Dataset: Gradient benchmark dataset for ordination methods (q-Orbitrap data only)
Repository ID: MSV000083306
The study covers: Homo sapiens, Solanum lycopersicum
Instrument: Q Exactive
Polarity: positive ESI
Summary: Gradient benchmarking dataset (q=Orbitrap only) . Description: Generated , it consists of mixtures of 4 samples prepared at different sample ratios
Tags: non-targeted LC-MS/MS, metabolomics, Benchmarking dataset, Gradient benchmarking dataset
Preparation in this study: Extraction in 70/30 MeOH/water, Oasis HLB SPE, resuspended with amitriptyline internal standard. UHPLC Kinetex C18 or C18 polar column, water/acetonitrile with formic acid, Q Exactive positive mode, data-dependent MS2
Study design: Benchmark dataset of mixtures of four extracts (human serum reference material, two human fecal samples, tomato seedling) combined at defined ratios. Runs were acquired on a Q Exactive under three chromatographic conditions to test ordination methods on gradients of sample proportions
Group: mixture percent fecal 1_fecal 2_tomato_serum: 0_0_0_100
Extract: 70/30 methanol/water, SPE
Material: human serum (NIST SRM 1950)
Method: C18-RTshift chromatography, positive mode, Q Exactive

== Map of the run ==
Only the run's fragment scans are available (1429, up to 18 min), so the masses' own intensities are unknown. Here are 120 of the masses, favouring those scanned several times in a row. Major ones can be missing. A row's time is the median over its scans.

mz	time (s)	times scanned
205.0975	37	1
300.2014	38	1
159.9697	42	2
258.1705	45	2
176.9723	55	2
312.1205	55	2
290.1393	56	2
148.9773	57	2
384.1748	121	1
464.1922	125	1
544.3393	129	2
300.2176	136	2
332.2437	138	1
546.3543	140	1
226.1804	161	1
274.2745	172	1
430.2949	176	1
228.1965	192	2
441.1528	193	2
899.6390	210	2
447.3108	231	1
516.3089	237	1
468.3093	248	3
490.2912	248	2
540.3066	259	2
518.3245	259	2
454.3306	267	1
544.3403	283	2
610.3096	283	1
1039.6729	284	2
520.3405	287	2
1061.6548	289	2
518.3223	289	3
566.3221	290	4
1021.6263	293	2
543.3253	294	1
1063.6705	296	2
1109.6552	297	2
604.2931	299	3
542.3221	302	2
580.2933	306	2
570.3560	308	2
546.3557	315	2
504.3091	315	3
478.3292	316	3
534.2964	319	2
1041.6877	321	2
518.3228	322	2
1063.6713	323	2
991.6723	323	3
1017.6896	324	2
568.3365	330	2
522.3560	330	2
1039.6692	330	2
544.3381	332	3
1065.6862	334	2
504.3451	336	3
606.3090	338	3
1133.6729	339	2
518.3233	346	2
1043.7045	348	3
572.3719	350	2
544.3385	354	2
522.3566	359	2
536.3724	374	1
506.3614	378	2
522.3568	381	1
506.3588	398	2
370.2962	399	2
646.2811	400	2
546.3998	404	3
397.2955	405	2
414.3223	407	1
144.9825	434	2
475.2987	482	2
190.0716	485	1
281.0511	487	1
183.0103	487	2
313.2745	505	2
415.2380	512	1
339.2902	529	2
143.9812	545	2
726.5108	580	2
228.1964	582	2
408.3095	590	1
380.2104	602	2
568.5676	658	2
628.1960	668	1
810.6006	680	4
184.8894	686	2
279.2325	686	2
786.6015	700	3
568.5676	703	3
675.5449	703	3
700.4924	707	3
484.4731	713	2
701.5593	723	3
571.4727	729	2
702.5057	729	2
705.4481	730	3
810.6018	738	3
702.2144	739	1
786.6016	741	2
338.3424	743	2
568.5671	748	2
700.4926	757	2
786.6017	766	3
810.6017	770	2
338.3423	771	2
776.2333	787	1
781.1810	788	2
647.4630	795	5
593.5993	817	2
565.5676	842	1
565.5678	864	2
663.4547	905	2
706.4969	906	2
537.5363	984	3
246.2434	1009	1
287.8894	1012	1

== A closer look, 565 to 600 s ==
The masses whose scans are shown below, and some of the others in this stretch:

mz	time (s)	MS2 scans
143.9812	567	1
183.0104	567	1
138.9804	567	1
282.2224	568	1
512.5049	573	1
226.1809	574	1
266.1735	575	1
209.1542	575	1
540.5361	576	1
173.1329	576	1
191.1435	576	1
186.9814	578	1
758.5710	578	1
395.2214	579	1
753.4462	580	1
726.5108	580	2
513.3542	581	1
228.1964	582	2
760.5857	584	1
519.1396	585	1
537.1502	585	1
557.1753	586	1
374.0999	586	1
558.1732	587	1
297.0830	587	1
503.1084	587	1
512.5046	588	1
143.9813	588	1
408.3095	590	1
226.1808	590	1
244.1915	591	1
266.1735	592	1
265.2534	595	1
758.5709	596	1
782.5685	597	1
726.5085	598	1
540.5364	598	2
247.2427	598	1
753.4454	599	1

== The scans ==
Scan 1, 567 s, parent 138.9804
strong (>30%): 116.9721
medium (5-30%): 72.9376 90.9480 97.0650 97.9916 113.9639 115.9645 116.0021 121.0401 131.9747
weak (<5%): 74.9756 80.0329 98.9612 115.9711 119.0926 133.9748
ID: Likely inorganic or metal-containing ion.

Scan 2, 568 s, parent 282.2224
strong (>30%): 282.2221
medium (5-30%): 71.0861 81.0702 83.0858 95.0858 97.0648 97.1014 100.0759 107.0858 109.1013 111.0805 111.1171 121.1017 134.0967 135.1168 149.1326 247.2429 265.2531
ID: Formula candidates: C20H28N+ 0.53. The first would be C20H27N as [M+H]+. If C20H28N+: fragments: 149.1326 C11H17+, 135.1168 C10H15+, 134.0967 C9H12N+, 121.1017 C9H13+, 111.1171 C8H15+, 109.1013 C8H13+, 107.0858 C8H11+, 97.1014 C7H13+, 95.0858 C7H11+, 83.0858 C6H11+, 81.0702 C6H9+, 71.0861 C5H11+.

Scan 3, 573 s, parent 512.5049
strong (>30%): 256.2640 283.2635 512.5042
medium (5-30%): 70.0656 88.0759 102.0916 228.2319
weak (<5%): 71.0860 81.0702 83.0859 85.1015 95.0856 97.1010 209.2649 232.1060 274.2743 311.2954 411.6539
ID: Ion formula C32H66NO3+; adduct and structure open.
Fragment ions: m/z 70.0656 C4H8N+ | m/z 71.0860 C5H11+ | m/z 85.1015 C6H13+ | m/z 88.0759 C4H10NO+ | m/z 102.0916 C5H12NO+ | m/z 228.2319 C14H30NO+ | m/z 256.2640 C16H34NO+ | m/z 274.2743 C16H36NO2+ | m/z 283.2635 C18H35O2+ | m/z 311.2954 C20H39O2+ | m/z 512.5042 C32H66NO3+ precursor

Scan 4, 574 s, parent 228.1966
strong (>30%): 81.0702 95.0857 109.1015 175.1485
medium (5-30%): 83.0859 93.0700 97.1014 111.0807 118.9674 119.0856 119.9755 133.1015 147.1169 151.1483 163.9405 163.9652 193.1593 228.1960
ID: Ion formula C13H26NO2+; adduct and structure open.
Fragment ions: m/z 81.0702 C6H9+ | m/z 83.0859 C6H11+ | m/z 93.0700 C7H9+ | m/z 95.0857 C7H11+ | m/z 97.1014 C7H13+ | m/z 109.1015 C8H13+ | m/z 111.0807 C7H11O+ | m/z 119.0856 C9H11+ | m/z 133.1015 C10H13+ | m/z 147.1169 C11H15+ | m/z 151.1483 C11H19+ | m/z 175.1485 C13H19+ | m/z 193.1593 C13H21O+ | m/z 228.1960 C13H26NO2+ precursor

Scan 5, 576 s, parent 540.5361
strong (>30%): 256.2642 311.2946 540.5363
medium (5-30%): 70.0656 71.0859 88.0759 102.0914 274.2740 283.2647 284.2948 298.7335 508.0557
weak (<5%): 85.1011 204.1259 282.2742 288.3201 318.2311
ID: Ion formula C34H70NO3+; adduct and structure open.
Fragment ions: m/z 70.0656 C4H8N+ | m/z 71.0859 C5H11+ | m/z 85.1011 C6H13+ | m/z 88.0759 C4H10NO+ | m/z 102.0914 C5H12NO+ | m/z 256.2642 C16H34NO+ | m/z 274.2740 C16H36NO2+ | m/z 283.2647 C18H35O2+ | m/z 284.2948 C18H38NO+ | m/z 311.2946 C20H39O2+ | m/z 540.5363 C34H70NO3+ precursor

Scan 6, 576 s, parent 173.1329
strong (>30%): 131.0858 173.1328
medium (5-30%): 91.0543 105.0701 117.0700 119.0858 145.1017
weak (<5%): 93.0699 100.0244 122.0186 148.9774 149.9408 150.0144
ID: Ion formula C13H17+; adduct and structure open.
Fragment ions: m/z 91.0543 C7H7+ | m/z 105.0701 C8H9+ | m/z 117.0700 C9H9+ | m/z 119.0858 C9H11+ | m/z 131.0858 C10H11+ | m/z 145.1017 C11H13+ | m/z 173.1328 C13H17+ precursor

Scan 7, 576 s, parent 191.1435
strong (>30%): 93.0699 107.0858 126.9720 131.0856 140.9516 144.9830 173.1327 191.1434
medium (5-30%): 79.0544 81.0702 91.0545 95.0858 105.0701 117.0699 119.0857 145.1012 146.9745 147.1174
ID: Ion formula C13H19O+; adduct and structure open.
Fragment ions: m/z 79.0544 C6H7+ | m/z 81.0702 C6H9+ | m/z 91.0545 C7H7+ | m/z 93.0699 C7H9+ | m/z 95.0858 C7H11+ | m/z 105.0701 C8H9+ | m/z 107.0858 C8H11+ | m/z 117.0699 C9H9+ | m/z 119.0857 C9H11+ | m/z 131.0856 C10H11+ | m/z 145.1012 C11H13+ | m/z 147.1174 C11H15+ | m/z 173.1327 C13H17+ | m/z 191.1434 C13H19O+ precursor

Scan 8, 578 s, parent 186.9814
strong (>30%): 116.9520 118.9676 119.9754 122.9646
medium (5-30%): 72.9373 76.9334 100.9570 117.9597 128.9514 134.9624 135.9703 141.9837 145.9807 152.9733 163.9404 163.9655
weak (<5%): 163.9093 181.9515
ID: Likely inorganic or metal-containing ion.

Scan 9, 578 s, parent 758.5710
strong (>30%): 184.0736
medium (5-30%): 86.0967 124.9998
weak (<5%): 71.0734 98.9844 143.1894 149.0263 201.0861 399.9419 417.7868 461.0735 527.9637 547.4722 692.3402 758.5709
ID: Level 3: PC 34:2 | C42H80NO8P | [M+H]+.
Fragment ions: m/z 86.0967 C5H12N+ | m/z 124.9998 C2H6O4P+ | m/z 184.0736 C5H15NO4P+ | m/z 758.5709 C42H81NO8P+ precursor

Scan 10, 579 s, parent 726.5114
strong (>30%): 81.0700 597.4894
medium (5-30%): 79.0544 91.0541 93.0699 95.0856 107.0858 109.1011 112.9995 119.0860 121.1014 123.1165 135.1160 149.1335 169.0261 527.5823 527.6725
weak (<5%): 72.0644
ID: Ion C40H73NO8P+, likely [M+NH4]+ of C40H69O8P; structure open.
Fragment ions: m/z 79.0544 C6H7+ | m/z 81.0700 C6H9+ | m/z 91.0541 C7H7+ | m/z 93.0699 C7H9+ | m/z 95.0856 C7H11+ | m/z 107.0858 C8H11+ | m/z 109.1011 C8H13+ | m/z 112.9995 CH6O4P+ | m/z 119.0860 C9H11+ | m/z 121.1014 C9H13+ | m/z 123.1165 C9H15+ | m/z 149.1335 C11H17+ | m/z 169.0261 C4H10O5P+ | m/z 597.4894 C39H65O4+

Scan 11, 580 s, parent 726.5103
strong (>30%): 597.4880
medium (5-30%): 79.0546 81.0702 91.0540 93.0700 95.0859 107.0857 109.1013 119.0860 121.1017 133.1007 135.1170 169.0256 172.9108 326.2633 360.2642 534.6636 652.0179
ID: Ion C40H73NO8P+, likely [M+NH4]+ of C40H69O8P; structure open.
Fragment ions: m/z 79.0546 C6H7+ | m/z 81.0702 C6H9+ | m/z 91.0540 C7H7+ | m/z 93.0700 C7H9+ | m/z 95.0859 C7H11+ | m/z 107.0857 C8H11+ | m/z 109.1013 C8H13+ | m/z 119.0860 C9H11+ | m/z 121.1017 C9H13+ | m/z 133.1007 C10H13+ | m/z 135.1170 C10H15+ | m/z 169.0256 C4H10O5P+

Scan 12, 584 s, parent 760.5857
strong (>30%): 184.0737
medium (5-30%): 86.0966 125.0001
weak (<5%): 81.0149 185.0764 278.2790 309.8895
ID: Fragments are those of a phosphatidylcholine. Mass fits PC 34:1, C42H82NO8P, as [M+H]+.
Fragment ions: m/z 86.0966 C5H12N+ | m/z 125.0001 C2H6O4P+ | m/z 184.0737 C5H15NO4P+

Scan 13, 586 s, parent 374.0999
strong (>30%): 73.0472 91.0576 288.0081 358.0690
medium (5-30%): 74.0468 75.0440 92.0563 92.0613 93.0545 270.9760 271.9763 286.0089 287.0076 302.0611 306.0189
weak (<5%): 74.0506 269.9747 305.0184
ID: By mass alone: 93.0545 C3H9O3+, 75.0440 C3H7O2+.

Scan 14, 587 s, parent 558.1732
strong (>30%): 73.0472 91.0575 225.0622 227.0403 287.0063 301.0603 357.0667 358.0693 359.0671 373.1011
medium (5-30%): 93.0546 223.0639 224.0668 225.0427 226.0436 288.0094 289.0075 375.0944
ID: By mass alone: 93.0546 C3H9O3+.

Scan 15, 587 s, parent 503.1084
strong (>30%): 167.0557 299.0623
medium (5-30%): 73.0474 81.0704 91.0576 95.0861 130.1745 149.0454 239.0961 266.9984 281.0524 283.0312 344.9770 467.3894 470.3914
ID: Likely siloxane background ion.

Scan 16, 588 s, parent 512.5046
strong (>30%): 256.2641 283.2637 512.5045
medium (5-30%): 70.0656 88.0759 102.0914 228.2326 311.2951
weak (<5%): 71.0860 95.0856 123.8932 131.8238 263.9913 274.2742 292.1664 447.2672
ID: Ion formula C32H66NO3+; adduct and structure open.
Fragment ions: m/z 70.0656 C4H8N+ | m/z 71.0860 C5H11+ | m/z 88.0759 C4H10NO+ | m/z 95.0856 C7H11+ | m/z 102.0914 C5H12NO+ | m/z 228.2326 C14H30NO+ | m/z 256.2641 C16H34NO+ | m/z 274.2742 C16H36NO2+ | m/z 283.2637 C18H35O2+ | m/z 311.2951 C20H39O2+ | m/z 512.5045 C32H66NO3+ precursor

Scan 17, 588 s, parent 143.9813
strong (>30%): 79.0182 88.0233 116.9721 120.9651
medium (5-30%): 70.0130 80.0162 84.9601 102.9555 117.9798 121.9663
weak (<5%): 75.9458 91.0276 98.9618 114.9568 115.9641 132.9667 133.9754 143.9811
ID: Likely inorganic or metal-containing ion.

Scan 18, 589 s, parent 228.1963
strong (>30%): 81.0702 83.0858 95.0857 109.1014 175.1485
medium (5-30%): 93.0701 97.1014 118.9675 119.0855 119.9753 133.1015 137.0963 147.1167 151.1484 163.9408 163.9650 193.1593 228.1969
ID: Ion formula C13H26NO2+; adduct and structure open. Likely class: Fatty Acyls.
Fragment ions: m/z 81.0702 C6H9+ | m/z 83.0858 C6H11+ | m/z 93.0701 C7H9+ | m/z 95.0857 C7H11+ | m/z 97.1014 C7H13+ | m/z 109.1014 C8H13+ | m/z 119.0855 C9H11+ | m/z 133.1015 C10H13+ | m/z 147.1167 C11H15+ | m/z 151.1484 C11H19+ | m/z 175.1485 C13H19+ | m/z 193.1593 C13H21O+ | m/z 228.1969 C13H26NO2+ precursor

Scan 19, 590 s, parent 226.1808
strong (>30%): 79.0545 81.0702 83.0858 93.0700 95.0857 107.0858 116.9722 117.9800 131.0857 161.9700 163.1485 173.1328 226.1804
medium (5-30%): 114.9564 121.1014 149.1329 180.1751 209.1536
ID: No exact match. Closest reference: Brassylic acid, O=C(O)CCCCCCCCCCCC(=O)O ([M+H-H2O]+ 227.1642), shifted by -0.9840 (+HN -O). That gives C13H24NO2+. The formula is firmer than the structure.
Fragment ions: m/z 79.0545 C6H7+ | m/z 81.0702 C6H9+ | m/z 83.0858 C6H11+ | m/z 93.0700 C7H9+ | m/z 95.0857 C7H11+ | m/z 107.0858 C8H11+ | m/z 121.1014 C9H13+ | m/z 131.0857 C10H11+ | m/z 149.1329 C11H17+ | m/z 163.1485 C12H19+ | m/z 173.1328 C13H17+ | m/z 180.1751 C12H22N+ | m/z 209.1536 C13H21O2+ | m/z 226.1804 C13H24NO2+ precursor

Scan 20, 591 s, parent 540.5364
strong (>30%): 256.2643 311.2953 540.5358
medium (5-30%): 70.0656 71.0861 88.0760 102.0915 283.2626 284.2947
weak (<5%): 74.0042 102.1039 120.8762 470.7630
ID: Ion formula C34H70NO3+; adduct and structure open.
Fragment ions: m/z 70.0656 C4H8N+ | m/z 71.0861 C5H11+ | m/z 88.0760 C4H10NO+ | m/z 102.0915 C5H12NO+ | m/z 256.2643 C16H34NO+ | m/z 283.2626 C18H35O2+ | m/z 284.2947 C18H38NO+ | m/z 311.2953 C20H39O2+ | m/z 540.5358 C34H70NO3+ precursor

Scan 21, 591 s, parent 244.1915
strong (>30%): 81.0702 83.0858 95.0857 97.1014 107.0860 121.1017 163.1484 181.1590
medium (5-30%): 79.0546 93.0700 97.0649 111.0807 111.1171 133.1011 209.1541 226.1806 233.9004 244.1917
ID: Ion formula C13H26NO3+; adduct and structure open.
Fragment ions: m/z 79.0546 C6H7+ | m/z 81.0702 C6H9+ | m/z 83.0858 C6H11+ | m/z 93.0700 C7H9+ | m/z 95.0857 C7H11+ | m/z 97.0649 C6H9O+ | m/z 97.1014 C7H13+ | m/z 107.0860 C8H11+ | m/z 111.0807 C7H11O+ | m/z 111.1171 C8H15+ | m/z 121.1017 C9H13+ | m/z 133.1011 C10H13+ | m/z 163.1484 C12H19+ | m/z 181.1590 C12H21O+ | m/z 209.1541 C13H21O2+ | m/z 226.1806 C13H24NO2+ | m/z 244.1917 C13H26NO3+ precursor

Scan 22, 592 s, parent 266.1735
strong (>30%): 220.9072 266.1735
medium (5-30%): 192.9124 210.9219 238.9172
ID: Ion formula C13H25NNaO3+; adduct and structure open. Another ion of the same compound would help confirm this.

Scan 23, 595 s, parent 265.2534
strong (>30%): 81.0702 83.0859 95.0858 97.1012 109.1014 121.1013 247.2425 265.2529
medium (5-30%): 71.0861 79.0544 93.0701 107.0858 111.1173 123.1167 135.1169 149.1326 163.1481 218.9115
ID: Ion formula C18H33O+; adduct and structure open.
Fragment ions: m/z 71.0861 C5H11+ | m/z 79.0544 C6H7+ | m/z 81.0702 C6H9+ | m/z 83.0859 C6H11+ | m/z 93.0701 C7H9+ | m/z 95.0858 C7H11+ | m/z 97.1012 C7H13+ | m/z 107.0858 C8H11+ | m/z 109.1014 C8H13+ | m/z 111.1173 C8H15+ | m/z 121.1013 C9H13+ | m/z 123.1167 C9H15+ | m/z 135.1169 C10H15+ | m/z 149.1326 C11H17+ | m/z 163.1481 C12H19+ | m/z 247.2425 C18H31+ | m/z 265.2529 C18H33O+ precursor

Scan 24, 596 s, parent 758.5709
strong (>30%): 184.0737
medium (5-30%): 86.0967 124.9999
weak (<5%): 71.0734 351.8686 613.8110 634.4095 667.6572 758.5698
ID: Fragments are those of a phosphatidylcholine. Mass fits PC 34:2, C42H80NO8P, as [M+H]+. Sum composition; the individual chains are not resolved.
Fragment ions: m/z 86.0967 C5H12N+ | m/z 124.9999 C2H6O4P+ | m/z 184.0737 C5H15NO4P+ | m/z 758.5698 C42H81NO8P+ precursor

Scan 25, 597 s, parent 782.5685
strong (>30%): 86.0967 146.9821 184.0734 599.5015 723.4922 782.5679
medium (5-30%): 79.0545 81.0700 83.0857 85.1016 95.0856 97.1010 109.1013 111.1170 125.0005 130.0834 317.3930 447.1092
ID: Ion formula probably C42H82NNaO8P+.
Fragment ions: m/z 79.0545 C6H7+ | m/z 81.0700 C6H9+ | m/z 83.0857 C6H11+ | m/z 85.1016 C6H13+ | m/z 86.0967 C5H12N+ | m/z 95.0856 C7H11+ | m/z 97.1010 C7H13+ | m/z 109.1013 C8H13+ | m/z 111.1170 C8H15+ | m/z 146.9821 C2H5NaO4P+ | m/z 599.5015 C37H68NaO4+ | m/z 723.4922 C39H73NaO8P+ | m/z 782.5679 C42H82NNaO8P+ precursor

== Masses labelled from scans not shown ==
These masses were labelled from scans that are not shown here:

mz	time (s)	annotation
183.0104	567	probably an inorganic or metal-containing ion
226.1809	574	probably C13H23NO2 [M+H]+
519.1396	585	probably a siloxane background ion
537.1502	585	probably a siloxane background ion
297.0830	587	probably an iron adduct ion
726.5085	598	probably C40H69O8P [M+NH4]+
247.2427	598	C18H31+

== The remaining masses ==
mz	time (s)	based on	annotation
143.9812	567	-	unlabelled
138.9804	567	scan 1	probably an inorganic or metal-containing ion
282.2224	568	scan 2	unlabelled
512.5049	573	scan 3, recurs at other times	C32H66NO3+ (perhaps background, or a peak's tail)
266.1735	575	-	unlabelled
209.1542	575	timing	probably [M+H-NH3]+ of the molecule that gives 226.1809 (C13H23NO2)
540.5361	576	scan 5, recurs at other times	C34H70NO3+ (perhaps background, or a peak's tail)
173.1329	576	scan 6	C13H17+
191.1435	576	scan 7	C13H19O+
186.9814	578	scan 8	probably an inorganic or metal-containing ion
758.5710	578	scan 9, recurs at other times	PC 34:2, C42H80NO8P [M+H]+ (perhaps background, or a peak's tail)
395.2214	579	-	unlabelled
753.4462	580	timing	probably [M+2Na-H]+ of the molecule that gives 726.5108 (C40H69O8P)
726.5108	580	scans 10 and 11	probably C40H69O8P [M+NH4]+
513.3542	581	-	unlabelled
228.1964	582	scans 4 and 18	C13H26NO2+
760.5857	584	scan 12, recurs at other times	PC 34:1, C42H82NO8P [M+H]+ (perhaps background, or a peak's tail)
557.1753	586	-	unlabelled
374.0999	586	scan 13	unlabelled
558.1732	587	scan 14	unlabelled
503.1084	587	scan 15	probably a siloxane background ion
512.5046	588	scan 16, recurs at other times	C32H66NO3+ (perhaps background, or a peak's tail)
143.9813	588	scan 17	probably an inorganic or metal-containing ion
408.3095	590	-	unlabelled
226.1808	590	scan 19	C13H24NO2+
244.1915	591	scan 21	C13H26NO3+
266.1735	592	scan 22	probably C13H25NNaO3+
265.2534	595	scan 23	C18H33O+
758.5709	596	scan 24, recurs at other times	PC 34:2, C42H80NO8P [M+H]+ (perhaps background, or a peak's tail)
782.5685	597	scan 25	tentatively C42H82NNaO8P+
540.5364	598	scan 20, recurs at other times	C34H70NO3+ (perhaps background, or a peak's tail)
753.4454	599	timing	probably [M+2Na-H]+ of the molecule that gives 726.5085 (C40H69O8P)

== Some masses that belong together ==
- At 574 s, 2 masses probably come from one molecule, C13H23NO2: 226.1809 [M+H]+ and 209.1542 [M+H-NH3]+.
- At 580 s, 2 masses probably come from one molecule, C40H69O8P: 726.5108 [M+NH4]+ and 753.4462 [M+2Na-H]+.
- At 598 s, 2 masses probably come from one molecule, C40H69O8P: 726.5085 [M+NH4]+ and 753.4454 [M+2Na-H]+.